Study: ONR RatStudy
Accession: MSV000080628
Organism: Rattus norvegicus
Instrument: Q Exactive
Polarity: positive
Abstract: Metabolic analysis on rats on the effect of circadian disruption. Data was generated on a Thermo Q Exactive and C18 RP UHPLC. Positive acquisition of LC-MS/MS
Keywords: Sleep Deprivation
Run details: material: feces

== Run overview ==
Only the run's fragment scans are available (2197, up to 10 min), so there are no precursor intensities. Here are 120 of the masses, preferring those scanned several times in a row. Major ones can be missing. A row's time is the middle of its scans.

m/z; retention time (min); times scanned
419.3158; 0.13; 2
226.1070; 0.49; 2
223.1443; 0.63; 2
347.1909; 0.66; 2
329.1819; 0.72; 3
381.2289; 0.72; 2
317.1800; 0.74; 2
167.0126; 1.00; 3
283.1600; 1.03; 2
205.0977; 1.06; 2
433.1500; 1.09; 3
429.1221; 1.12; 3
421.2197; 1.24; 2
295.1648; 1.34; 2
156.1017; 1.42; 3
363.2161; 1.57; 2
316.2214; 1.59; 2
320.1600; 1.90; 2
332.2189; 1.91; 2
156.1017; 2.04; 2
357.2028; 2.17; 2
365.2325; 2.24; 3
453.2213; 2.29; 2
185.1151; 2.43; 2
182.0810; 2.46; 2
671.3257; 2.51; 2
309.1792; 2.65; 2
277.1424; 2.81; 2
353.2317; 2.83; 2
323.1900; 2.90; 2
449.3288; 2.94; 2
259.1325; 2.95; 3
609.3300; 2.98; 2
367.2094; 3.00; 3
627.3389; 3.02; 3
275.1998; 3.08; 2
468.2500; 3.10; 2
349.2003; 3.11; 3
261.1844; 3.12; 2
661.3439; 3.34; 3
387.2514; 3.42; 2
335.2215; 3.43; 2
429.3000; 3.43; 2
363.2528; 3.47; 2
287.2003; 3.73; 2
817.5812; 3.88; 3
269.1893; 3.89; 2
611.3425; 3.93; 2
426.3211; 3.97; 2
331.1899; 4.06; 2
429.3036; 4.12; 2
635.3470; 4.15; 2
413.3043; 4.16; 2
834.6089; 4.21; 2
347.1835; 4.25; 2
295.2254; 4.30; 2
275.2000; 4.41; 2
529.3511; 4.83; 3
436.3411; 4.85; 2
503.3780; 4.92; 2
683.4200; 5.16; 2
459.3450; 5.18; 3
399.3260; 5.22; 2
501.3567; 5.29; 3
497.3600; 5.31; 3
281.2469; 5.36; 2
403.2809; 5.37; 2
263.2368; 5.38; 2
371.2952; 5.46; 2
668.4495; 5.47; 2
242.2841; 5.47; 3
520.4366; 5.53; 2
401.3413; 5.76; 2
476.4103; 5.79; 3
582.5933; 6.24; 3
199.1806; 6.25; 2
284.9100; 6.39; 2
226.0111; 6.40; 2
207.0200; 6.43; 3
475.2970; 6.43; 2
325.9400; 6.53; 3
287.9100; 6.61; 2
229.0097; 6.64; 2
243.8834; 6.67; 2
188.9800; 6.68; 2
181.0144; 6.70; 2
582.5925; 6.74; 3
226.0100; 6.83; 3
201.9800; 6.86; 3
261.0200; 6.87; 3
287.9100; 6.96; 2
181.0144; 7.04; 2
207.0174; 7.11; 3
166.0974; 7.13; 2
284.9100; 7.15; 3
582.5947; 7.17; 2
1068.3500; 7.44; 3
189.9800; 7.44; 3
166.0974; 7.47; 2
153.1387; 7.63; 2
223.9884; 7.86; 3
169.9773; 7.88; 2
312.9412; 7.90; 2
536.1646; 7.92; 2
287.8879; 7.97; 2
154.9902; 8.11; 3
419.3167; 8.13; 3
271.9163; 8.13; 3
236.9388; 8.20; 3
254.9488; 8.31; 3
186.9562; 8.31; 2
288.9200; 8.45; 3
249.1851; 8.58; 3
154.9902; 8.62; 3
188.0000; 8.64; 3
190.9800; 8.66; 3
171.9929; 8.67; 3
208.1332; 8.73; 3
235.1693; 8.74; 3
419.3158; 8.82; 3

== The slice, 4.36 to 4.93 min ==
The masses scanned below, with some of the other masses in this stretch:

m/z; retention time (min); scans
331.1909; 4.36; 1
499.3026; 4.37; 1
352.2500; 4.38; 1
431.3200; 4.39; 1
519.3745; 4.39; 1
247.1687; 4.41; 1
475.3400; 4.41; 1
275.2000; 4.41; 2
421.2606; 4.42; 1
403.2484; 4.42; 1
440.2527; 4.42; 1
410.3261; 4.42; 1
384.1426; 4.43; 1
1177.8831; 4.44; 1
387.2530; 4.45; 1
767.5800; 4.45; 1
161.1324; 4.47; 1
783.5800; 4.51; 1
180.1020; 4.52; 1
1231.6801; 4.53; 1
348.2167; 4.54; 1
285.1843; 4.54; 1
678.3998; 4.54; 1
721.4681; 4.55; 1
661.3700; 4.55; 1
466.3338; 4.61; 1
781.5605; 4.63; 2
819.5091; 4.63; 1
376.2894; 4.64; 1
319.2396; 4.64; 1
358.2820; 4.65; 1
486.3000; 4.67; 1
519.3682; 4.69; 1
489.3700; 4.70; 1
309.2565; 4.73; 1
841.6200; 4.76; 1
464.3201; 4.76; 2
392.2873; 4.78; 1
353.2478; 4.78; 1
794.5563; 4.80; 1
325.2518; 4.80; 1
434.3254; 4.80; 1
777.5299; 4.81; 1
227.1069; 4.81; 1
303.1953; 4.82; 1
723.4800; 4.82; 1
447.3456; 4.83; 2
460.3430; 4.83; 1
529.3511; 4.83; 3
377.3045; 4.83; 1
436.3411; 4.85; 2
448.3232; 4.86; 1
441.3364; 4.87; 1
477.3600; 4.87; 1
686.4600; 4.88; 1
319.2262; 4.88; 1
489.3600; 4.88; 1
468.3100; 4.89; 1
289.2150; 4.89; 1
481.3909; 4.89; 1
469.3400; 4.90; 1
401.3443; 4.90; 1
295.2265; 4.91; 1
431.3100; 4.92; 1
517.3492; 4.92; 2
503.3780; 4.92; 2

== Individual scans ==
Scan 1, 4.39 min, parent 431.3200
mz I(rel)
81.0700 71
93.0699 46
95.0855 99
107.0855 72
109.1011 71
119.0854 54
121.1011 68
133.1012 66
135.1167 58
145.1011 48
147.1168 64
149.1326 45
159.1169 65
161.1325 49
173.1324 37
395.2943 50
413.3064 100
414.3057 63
By mass alone: 173.1324 C13H17+, 161.1325 C12H17+, 159.1169 C12H15+, 149.1326 C11H17+, 147.1168 C11H15+, 145.1011 C11H13+, 135.1167 C10H15+, 119.0854 C9H11+, 109.1011 C8H13+, 107.0855 C8H11+, 95.0855 C7H11+, 93.0699 C7H9+, 81.0700 C6H9+.

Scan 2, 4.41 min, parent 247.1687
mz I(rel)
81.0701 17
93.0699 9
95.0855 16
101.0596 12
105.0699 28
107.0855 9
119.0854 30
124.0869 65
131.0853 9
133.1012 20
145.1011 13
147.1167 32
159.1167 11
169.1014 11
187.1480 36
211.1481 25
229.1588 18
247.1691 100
The ion is C16H23O2+.
Fragment ions:
  m/z 81.0701 C6H9+
  m/z 93.0699 C7H9+
  m/z 95.0855 C7H11+
  m/z 101.0596 C5H9O2+
  m/z 105.0699 C8H9+
  m/z 107.0855 C8H11+
  m/z 119.0854 C9H11+
  m/z 131.0853 C10H11+
  m/z 145.1011 C11H13+
  m/z 147.1167 C11H15+
  m/z 159.1167 C12H15+ (C4H8O2 lost)
  m/z 169.1014 C13H13+
  m/z 187.1480 C14H19+ (C2H4O2 lost)
  m/z 211.1481 C16H19+ (2 H2O lost)
  m/z 229.1588 C16H21O+ (H2O lost)
  m/z 247.1691 C16H23O2+ (precursor)

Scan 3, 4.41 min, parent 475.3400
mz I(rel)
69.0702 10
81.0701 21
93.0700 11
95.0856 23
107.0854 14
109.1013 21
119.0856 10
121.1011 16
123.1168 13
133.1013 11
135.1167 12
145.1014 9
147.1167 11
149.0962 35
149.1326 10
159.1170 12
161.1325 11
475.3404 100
Tentative composition C29H47O5+.
Fragment ions:
  m/z 69.0702 C5H9+
  m/z 81.0701 C6H9+
  m/z 93.0700 C7H9+
  m/z 95.0856 C7H11+
  m/z 107.0854 C8H11+
  m/z 109.1013 C8H13+
  m/z 119.0856 C9H11+
  m/z 123.1168 C9H15+
  m/z 135.1167 C10H15+
  m/z 145.1014 C11H13+
  m/z 147.1167 C11H15+
  m/z 149.0962 C10H13O+
  m/z 149.1326 C11H17+
  m/z 159.1170 C12H15+
  m/z 161.1325 C12H17+
  m/z 475.3404 C29H47O5+ (precursor)

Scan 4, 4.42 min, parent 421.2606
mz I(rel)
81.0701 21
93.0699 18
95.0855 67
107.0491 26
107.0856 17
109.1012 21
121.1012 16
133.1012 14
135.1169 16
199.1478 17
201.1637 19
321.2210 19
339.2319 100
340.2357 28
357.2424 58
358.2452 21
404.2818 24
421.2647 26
Likely formula C24H36O6 ([M+H]+, ion C24H37O6+). Likely class: Steroids and steroid derivatives.
Fragment ions:
  m/z 81.0701 C6H9+
  m/z 93.0699 C7H9+
  m/z 95.0855 C7H11+
  m/z 107.0491 C7H7O+
  m/z 107.0856 C8H11+
  m/z 109.1012 C8H13+
  m/z 135.1169 C10H15+
  m/z 199.1478 C15H19+
  m/z 201.1637 C15H21+
  m/z 321.2210 C23H29O+
  m/z 339.2319 C23H31O2+
  m/z 357.2424 C23H33O3+ (CH2O2 + H2O lost)

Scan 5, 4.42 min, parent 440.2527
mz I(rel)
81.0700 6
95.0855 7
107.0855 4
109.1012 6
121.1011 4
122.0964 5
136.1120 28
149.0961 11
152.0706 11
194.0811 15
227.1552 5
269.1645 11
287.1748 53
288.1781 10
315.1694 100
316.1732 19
By mass alone: 136.1120 C9H14N+, 122.0964 C8H12N+, 109.1012 C8H13+, 95.0855 C7H11+, 81.0700 C6H9+.

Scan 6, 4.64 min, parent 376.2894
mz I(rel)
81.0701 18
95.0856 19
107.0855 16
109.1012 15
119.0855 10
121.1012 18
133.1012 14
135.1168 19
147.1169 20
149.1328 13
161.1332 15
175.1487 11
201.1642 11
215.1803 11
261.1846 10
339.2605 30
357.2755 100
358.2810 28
By mass alone: 161.1332 C12H17+, 149.1328 C11H17+, 147.1169 C11H15+, 135.1168 C10H15+, 119.0855 C9H11+, 109.1012 C8H13+, 107.0855 C8H11+, 95.0856 C7H11+, 81.0701 C6H9+.

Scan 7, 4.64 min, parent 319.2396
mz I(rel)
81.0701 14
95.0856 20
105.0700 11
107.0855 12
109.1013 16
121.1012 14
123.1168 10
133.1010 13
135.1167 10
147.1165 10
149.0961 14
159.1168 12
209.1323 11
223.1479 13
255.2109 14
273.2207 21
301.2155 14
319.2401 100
Tentative composition C24H31+. This spectrum alone may not be enough to confirm it.
Fragment ions:
  m/z 81.0701 C6H9+
  m/z 95.0856 C7H11+
  m/z 105.0700 C8H9+
  m/z 107.0855 C8H11+
  m/z 109.1013 C8H13+
  m/z 123.1168 C9H15+
  m/z 135.1167 C10H15+
  m/z 147.1165 C11H15+
  m/z 159.1168 C12H15+
  m/z 209.1323 C16H17+
  m/z 223.1479 C17H19+ (C7H12 lost)
  m/z 255.2109 C19H27+ (C5H4 lost)
  m/z 319.2401 C24H31+ (precursor)

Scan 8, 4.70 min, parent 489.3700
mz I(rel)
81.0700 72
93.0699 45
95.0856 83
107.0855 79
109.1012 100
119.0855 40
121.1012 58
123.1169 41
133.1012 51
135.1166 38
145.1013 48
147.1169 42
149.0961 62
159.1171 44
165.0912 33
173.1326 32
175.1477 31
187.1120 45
The ion is best explained as C34H49O2+.
Fragment ions:
  m/z 81.0700 C6H9+
  m/z 93.0699 C7H9+
  m/z 95.0856 C7H11+
  m/z 107.0855 C8H11+
  m/z 109.1012 C8H13+
  m/z 119.0855 C9H11+
  m/z 123.1169 C9H15+
  m/z 135.1166 C10H15+
  m/z 145.1013 C11H13+
  m/z 147.1169 C11H15+
  m/z 149.0961 C10H13O+
  m/z 159.1171 C12H15+
  m/z 165.0912 C10H13O2+
  m/z 173.1326 C13H17+
  m/z 175.1477 C13H19+
  m/z 187.1120 C13H15O+

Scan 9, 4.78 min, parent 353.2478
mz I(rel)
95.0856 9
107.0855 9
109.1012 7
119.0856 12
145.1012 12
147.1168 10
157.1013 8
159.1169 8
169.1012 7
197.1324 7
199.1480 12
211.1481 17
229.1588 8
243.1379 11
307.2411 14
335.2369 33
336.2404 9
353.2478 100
The ion is C24H33O2+. Likely class: Steroids and steroid derivatives.
Fragment ions:
  m/z 95.0856 C7H11+
  m/z 107.0855 C8H11+
  m/z 109.1012 C8H13+
  m/z 119.0856 C9H11+
  m/z 145.1012 C11H13+
  m/z 147.1168 C11H15+
  m/z 157.1013 C12H13+
  m/z 159.1169 C12H15+
  m/z 169.1012 C13H13+
  m/z 197.1324 C15H17+
  m/z 199.1480 C15H19+
  m/z 211.1481 C16H19+
  m/z 229.1588 C16H21O+
  m/z 243.1379 C16H19O2+
  m/z 307.2411 C23H31+ (CH2O2 lost)
  m/z 335.2369 C24H31O+ (H2O lost)
  m/z 353.2478 C24H33O2+ (precursor)

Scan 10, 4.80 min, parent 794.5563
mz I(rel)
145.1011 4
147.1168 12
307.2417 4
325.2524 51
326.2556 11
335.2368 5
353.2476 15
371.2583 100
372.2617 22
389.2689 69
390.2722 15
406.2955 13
[2M+NH4]+ of C24H36O4; best candidate, uncertain: 3,12-Diketocholanic acid, CC(CCC(=O)O)C1CCC2C3CCC4CC(=O)CCC4(C)C3CC(=O)C12C. Likely class: Steroids and steroid derivatives. This ion alone may not settle the call.
Fragment ions:
  m/z 145.1011 C11H13+
  m/z 147.1168 C11H15+
  m/z 307.2417 C23H31+
  m/z 325.2524 C23H33O+
  m/z 335.2368 C24H31O+
  m/z 353.2476 C24H33O2+
  m/z 371.2583 C24H35O3+
  m/z 389.2689 C24H37O4+
  m/z 406.2955 C24H40NO4+

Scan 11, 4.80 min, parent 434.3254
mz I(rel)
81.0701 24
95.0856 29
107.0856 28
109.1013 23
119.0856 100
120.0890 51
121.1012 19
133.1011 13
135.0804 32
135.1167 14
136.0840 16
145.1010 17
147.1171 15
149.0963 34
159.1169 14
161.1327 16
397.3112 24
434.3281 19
The ion is C26H44NO4+.
Fragment ions:
  m/z 81.0701 C6H9+
  m/z 95.0856 C7H11+
  m/z 107.0856 C8H11+
  m/z 109.1013 C8H13+
  m/z 119.0856 C9H11+
  m/z 135.0804 C9H11O+
  m/z 135.1167 C10H15+
  m/z 145.1010 C11H13+
  m/z 147.1171 C11H15+
  m/z 149.0963 C10H13O+
  m/z 159.1169 C12H15+
  m/z 161.1327 C12H17+
  m/z 434.3281 C26H44NO4+ (precursor)

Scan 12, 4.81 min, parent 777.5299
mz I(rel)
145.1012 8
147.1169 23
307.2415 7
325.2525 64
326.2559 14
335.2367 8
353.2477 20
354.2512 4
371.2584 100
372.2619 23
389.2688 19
Comes out with scan 10, and together they fit one molecule, C24H36O4, as [2M+NH4]+ there and [2M+H]+ here. That would make the ion C48H73O8+.
Fragment ions:
  m/z 145.1012 C11H13+
  m/z 147.1169 C11H15+
  m/z 307.2415 C23H31+
  m/z 325.2525 C23H33O+
  m/z 335.2367 C24H31O+
  m/z 353.2477 C24H33O2+
  m/z 371.2584 C24H35O3+
  m/z 389.2688 C24H37O4+

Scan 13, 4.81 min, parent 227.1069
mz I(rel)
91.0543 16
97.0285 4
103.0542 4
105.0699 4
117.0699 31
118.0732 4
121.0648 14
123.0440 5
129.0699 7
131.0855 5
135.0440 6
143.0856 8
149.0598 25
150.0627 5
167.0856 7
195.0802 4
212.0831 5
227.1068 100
[M+H]+ of C15H14O2; best candidate, uncertain: Pinosylvin methyl ether, COc1cc(O)cc(C=Cc2ccccc2)c1.
Fragment ions:
  m/z 91.0543 C7H7+
  m/z 97.0285 C5H5O2+
  m/z 103.0542 C8H7+
  m/z 105.0699 C8H9+
  m/z 117.0699 C9H9+
  m/z 121.0648 C8H9O+
  m/z 123.0440 C7H7O2+
  m/z 129.0699 C10H9+ (C5H6O2 lost)
  m/z 131.0855 C10H11+ (C5H4O2 lost)
  m/z 135.0440 C8H7O2+ (C7H8 lost)
  m/z 143.0856 C11H11+ (C4H4O2 lost)
  m/z 149.0598 C9H9O2+ (C6H6 lost)
  m/z 167.0856 C13H11+ (C2H4O2 lost)
  m/z 195.0802 C14H11O+ (CH4O lost)
  m/z 212.0831 C14H12O2+•
  m/z 227.1068 C15H15O2+ (precursor)
Possible structures for C15H14O2 [M+H]+ (probability):
  0.65 Pinosylvin methyl ether, COc1cc(O)cc(C=Cc2ccccc2)c1
  0.04 C=C1C(OC)=CC(=O)C1C=Cc1ccccc1
  0.03 5-methoxy-2-[(E)-2-phenylethenyl]phenol, COc1ccc(C=Cc2ccccc2)c(O)c1
  0.28 none of these

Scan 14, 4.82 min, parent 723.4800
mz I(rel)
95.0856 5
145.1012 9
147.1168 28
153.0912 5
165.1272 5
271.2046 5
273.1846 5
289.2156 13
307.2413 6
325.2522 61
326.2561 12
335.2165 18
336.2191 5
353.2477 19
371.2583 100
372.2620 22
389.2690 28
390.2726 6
By mass alone: 147.1168 C11H15+, 145.1012 C11H13+, 95.0856 C7H11+.

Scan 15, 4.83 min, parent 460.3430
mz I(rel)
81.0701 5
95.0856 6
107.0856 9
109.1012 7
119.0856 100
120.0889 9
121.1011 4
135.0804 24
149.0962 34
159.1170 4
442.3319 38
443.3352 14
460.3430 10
The ion is C28H46NO4+.
Fragment ions:
  m/z 81.0701 C6H9+
  m/z 95.0856 C7H11+
  m/z 107.0856 C8H11+
  m/z 109.1012 C8H13+
  m/z 119.0856 C9H11+
  m/z 135.0804 C9H11O+
  m/z 149.0962 C10H13O+
  m/z 159.1170 C12H15+
  m/z 442.3319 C28H44NO3+ (H2O lost)
  m/z 460.3430 C28H46NO4+ (precursor)

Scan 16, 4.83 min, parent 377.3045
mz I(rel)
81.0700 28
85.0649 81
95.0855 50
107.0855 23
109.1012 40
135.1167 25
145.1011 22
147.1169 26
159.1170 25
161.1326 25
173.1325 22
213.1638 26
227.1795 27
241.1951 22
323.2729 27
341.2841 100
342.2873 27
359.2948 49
The ion is C24H41O3+. Likely class: Steroids and steroid derivatives.
Fragment ions:
  m/z 81.0700 C6H9+
  m/z 85.0649 C5H9O+
  m/z 95.0855 C7H11+
  m/z 107.0855 C8H11+
  m/z 109.1012 C8H13+
  m/z 135.1167 C10H15+
  m/z 145.1011 C11H13+
  m/z 147.1169 C11H15+
  m/z 159.1170 C12H15+
  m/z 161.1326 C12H17+
  m/z 173.1325 C13H17+
  m/z 323.2729 C24H35+ (3 H2O lost)
  m/z 341.2841 C24H37O+ (2 H2O lost)
  m/z 359.2948 C24H39O2+ (H2O lost)

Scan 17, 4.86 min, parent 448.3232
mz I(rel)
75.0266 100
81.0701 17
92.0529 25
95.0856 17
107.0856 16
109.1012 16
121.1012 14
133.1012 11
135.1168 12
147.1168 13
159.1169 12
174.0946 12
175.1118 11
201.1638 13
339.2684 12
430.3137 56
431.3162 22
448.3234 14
Tentative composition C27H46NO2S+.
Fragment ions:
  m/z 75.0266 C3H7S+
  m/z 81.0701 C6H9+
  m/z 92.0529 C3H10NS+
  m/z 95.0856 C7H11+
  m/z 107.0856 C8H11+
  m/z 109.1012 C8H13+
  m/z 135.1168 C10H15+
  m/z 147.1168 C11H15+
  m/z 159.1169 C12H15+
  m/z 174.0946 C8H16NOS+
  m/z 175.1118 C12H15O+
  m/z 201.1638 C15H21+
  m/z 339.2684 C24H35O+
  m/z 430.3137 C27H44NOS+ (H2O lost)
  m/z 448.3234 C27H46NO2S+ (precursor)

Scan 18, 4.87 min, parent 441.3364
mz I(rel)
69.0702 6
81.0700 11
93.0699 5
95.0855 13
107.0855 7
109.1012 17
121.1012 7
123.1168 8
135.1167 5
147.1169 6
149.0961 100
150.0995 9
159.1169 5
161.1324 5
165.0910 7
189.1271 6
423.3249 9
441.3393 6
The ion is C29H45O3+. A better scan would help confirm this.
Fragment ions:
  m/z 69.0702 C5H9+
  m/z 81.0700 C6H9+
  m/z 93.0699 C7H9+
  m/z 95.0855 C7H11+
  m/z 107.0855 C8H11+
  m/z 109.1012 C8H13+
  m/z 123.1168 C9H15+
  m/z 135.1167 C10H15+
  m/z 147.1169 C11H15+
  m/z 149.0961 C10H13O+
  m/z 159.1169 C12H15+
  m/z 161.1324 C12H17+
  m/z 165.0910 C10H13O2+
  m/z 189.1271 C13H17O+
  m/z 423.3249 C29H43O2+ (H2O lost)
  m/z 441.3393 C29H45O3+ (precursor)

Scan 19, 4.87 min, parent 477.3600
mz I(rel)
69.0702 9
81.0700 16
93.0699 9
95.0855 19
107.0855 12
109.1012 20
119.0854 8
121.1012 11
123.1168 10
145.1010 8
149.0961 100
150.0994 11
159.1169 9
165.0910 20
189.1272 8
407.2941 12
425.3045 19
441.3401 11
Tentative composition C29H49O5+. This ion alone may not settle the call.
Fragment ions:
  m/z 69.0702 C5H9+
  m/z 81.0700 C6H9+
  m/z 93.0699 C7H9+
  m/z 95.0855 C7H11+
  m/z 107.0855 C8H11+
  m/z 109.1012 C8H13+
  m/z 119.0854 C9H11+
  m/z 123.1168 C9H15+
  m/z 145.1010 C11H13+
  m/z 149.0961 C10H13O+
  m/z 159.1169 C12H15+
  m/z 165.0910 C10H13O2+
  m/z 189.1272 C13H17O+
  m/z 407.2941 C28H39O2+
  m/z 425.3045 C28H41O3+

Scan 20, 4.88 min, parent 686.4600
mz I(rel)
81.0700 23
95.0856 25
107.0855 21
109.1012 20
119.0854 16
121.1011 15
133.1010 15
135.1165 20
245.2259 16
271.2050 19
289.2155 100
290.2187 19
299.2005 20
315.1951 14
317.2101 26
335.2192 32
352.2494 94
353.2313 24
By mass alone: 135.1165 C10H15+, 119.0854 C9H11+, 109.1012 C8H13+, 107.0855 C8H11+, 95.0856 C7H11+, 81.0700 C6H9+.

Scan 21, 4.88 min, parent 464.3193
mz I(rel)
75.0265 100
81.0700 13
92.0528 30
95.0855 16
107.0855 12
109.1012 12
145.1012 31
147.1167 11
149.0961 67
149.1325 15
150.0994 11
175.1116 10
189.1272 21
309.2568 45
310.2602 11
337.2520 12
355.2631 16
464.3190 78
Likely formula C27H45NO3S ([M+H]+, ion C27H46NO3S+).
Fragment ions:
  m/z 75.0265 C3H7S+
  m/z 81.0700 C6H9+
  m/z 92.0528 C3H10NS+
  m/z 95.0855 C7H11+
  m/z 107.0855 C8H11+
  m/z 109.1012 C8H13+
  m/z 145.1012 C11H13+
  m/z 147.1167 C11H15+
  m/z 149.0961 C10H13O+
  m/z 149.1325 C11H17+
  m/z 175.1116 C12H15O+
  m/z 189.1272 C13H17O+
  m/z 309.2568 C23H33+
  m/z 337.2520 C24H33O+
  m/z 355.2631 C24H35O2+
  m/z 464.3190 C27H46NO3S+ (precursor)
Possible structures for C27H45NO3S [M+H]+ (probability):
  0.22 CSCCNC(=O)CCC(C)C1CCC2C3CCC4CC(O)CCC4(C)C3CC(=O)C12C (in silico)
  0.78 none of these

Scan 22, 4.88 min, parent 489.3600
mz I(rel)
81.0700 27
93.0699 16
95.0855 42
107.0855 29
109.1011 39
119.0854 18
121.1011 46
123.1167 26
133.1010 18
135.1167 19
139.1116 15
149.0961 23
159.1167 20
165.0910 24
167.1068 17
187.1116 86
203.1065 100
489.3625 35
Tentative composition C30H49O5+. A better scan would help confirm this.
Fragment ions:
  m/z 81.0700 C6H9+
  m/z 93.0699 C7H9+
  m/z 95.0855 C7H11+
  m/z 107.0855 C8H11+
  m/z 109.1011 C8H13+
  m/z 119.0854 C9H11+
  m/z 123.1167 C9H15+
  m/z 135.1167 C10H15+
  m/z 139.1116 C9H15O+
  m/z 149.0961 C10H13O+
  m/z 159.1167 C12H15+
  m/z 165.0910 C10H13O2+
  m/z 167.1068 C10H15O2+
  m/z 187.1116 C13H15O+
  m/z 203.1065 C13H15O2+
  m/z 489.3625 C30H49O5+ (precursor)

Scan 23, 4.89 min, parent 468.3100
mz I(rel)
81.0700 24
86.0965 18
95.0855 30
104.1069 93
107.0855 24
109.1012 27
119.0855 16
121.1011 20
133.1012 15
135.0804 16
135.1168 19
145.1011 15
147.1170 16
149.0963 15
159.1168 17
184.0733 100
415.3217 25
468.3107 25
lysophosphatidylcholine; LPC 14:0; C22H46NO7P; [M+H]+. Branching and the place of the chain on the backbone are not determined.
Fragment ions:
  m/z 81.0700 C6H9+
  m/z 86.0965 C5H12N+
  m/z 95.0855 C7H11+
  m/z 104.1069 C5H14NO+
  m/z 107.0855 C8H11+
  m/z 109.1012 C8H13+
  m/z 119.0855 C9H11+
  m/z 135.0804 C9H11O+
  m/z 135.1168 C10H15+
  m/z 145.1011 C11H13+
  m/z 147.1170 C11H15+
  m/z 149.0963 C10H13O+
  m/z 159.1168 C12H15+
  m/z 184.0733 C5H15NO4P+
  m/z 468.3107 C22H47NO7P+ (precursor)

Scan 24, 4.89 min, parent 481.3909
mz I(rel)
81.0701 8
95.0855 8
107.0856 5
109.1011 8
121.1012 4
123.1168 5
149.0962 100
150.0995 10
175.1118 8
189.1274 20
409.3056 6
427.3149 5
By mass alone: 109.1011 C8H13+, 95.0855 C7H11+, 81.0701 C6H9+. Tentative formulas, best first: C29H53O5+ 0.16.

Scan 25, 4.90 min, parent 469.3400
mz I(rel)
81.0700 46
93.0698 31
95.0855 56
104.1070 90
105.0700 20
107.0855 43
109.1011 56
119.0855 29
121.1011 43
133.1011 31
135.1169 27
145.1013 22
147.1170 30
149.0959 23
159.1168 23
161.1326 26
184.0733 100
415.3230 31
By mass alone: 161.1326 C12H17+, 159.1168 C12H15+, 147.1170 C11H15+, 145.1013 C11H13+, 135.1169 C10H15+, 119.0855 C9H11+, 109.1011 C8H13+, 107.0855 C8H11+, 105.0700 C8H9+, 104.1070 C5H14NO+, 95.0855 C7H11+, 93.0698 C7H9+, 81.0700 C6H9+. Possible markers: 104.1070 (choline).

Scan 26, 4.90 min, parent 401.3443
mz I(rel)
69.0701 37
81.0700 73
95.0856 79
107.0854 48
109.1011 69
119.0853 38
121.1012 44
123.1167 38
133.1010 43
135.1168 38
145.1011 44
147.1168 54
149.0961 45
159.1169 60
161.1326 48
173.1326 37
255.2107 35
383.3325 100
Losses from the precursor: H2O to 383.3325. By mass alone: 173.1326 C13H17+, 161.1326 C12H17+, 159.1169 C12H15+, 147.1168 C11H15+, 145.1011 C11H13+, 135.1168 C10H15+, 123.1167 C9H15+, 119.0853 C9H11+, 109.1011 C8H13+, 107.0854 C8H11+, 95.0856 C7H11+, 81.0700 C6H9+, 69.0701 C5H9+. Tentative formulas, best first: C24H49O2S+ 0.12.

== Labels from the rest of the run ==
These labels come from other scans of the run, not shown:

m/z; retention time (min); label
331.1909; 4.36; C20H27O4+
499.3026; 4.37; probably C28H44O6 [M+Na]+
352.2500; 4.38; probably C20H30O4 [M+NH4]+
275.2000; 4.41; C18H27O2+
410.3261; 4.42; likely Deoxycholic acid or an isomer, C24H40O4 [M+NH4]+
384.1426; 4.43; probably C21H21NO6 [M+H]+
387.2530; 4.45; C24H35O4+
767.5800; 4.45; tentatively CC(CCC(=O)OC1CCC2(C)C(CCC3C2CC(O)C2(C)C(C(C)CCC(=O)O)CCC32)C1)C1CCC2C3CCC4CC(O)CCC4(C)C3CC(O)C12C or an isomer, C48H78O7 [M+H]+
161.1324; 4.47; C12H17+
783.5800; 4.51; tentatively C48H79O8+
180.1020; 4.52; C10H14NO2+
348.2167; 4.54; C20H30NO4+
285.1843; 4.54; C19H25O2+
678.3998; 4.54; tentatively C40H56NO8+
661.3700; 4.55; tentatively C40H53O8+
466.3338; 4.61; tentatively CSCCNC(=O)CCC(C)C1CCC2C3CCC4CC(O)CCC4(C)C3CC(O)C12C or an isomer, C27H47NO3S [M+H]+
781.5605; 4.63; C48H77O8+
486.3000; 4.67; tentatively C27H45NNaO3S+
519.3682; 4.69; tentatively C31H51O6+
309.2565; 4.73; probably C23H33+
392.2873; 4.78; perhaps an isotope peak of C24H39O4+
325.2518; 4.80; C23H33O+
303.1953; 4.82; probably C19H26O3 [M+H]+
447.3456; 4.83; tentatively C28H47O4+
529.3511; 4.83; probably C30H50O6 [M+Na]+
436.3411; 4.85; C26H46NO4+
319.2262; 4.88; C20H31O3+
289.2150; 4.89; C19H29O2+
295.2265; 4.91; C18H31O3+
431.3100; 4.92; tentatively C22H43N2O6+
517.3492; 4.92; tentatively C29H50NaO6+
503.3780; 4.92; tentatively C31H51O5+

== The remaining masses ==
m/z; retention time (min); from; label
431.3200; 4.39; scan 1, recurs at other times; unknown (perhaps background, or a peak's tail)
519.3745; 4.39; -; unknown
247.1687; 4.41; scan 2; C16H23O2+
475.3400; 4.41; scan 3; tentatively C29H47O5+
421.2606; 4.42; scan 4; probably C24H36O6 [M+H]+
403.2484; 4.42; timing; probably [M+H-H2O]+ of the molecule that gives 421.2606 (C24H36O6)
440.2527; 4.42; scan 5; unknown
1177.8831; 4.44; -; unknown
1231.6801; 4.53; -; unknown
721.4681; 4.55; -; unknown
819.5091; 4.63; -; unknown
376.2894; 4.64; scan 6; unknown
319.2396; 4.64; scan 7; tentatively C24H31+
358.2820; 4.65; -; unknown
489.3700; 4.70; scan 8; C34H49O2+
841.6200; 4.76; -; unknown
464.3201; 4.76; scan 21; probably C27H45NO3S [M+H]+
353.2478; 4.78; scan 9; C24H33O2+
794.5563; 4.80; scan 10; tentatively 3,12-Diketocholanic acid, C24H36O4 [2M+NH4]+
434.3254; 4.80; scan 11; C26H44NO4+
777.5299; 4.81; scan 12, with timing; probably [2M+H]+ of the molecule that gives 794.5563 (tentatively 3,12-Diketocholanic acid)
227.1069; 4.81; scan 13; tentatively Pinosylvin methyl ether, C15H14O2 [M+H]+
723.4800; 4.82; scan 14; unknown
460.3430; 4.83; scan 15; C28H46NO4+
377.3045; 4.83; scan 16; C24H41O3+
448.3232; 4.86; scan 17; tentatively C27H46NO2S+
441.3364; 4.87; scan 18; probably C29H45O3+
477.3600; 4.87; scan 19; tentatively C29H49O5+
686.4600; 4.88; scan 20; unknown
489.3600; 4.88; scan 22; tentatively C30H49O5+
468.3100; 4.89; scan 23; LPC 14:0, C22H46NO7P [M+H]+
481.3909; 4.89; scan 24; unknown
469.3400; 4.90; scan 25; unknown
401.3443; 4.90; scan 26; unknown

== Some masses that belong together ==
- At 4.42 min, 2 masses probably come from one molecule, C24H36O6: 421.2606 [M+H]+ and 403.2484 [M+H-H2O]+.
- At 4.80 min, 2 masses probably come from one molecule, tentatively 3,12-Diketocholanic acid (C24H36O4): 794.5563 [2M+NH4]+ and 777.5299 [2M+H]+.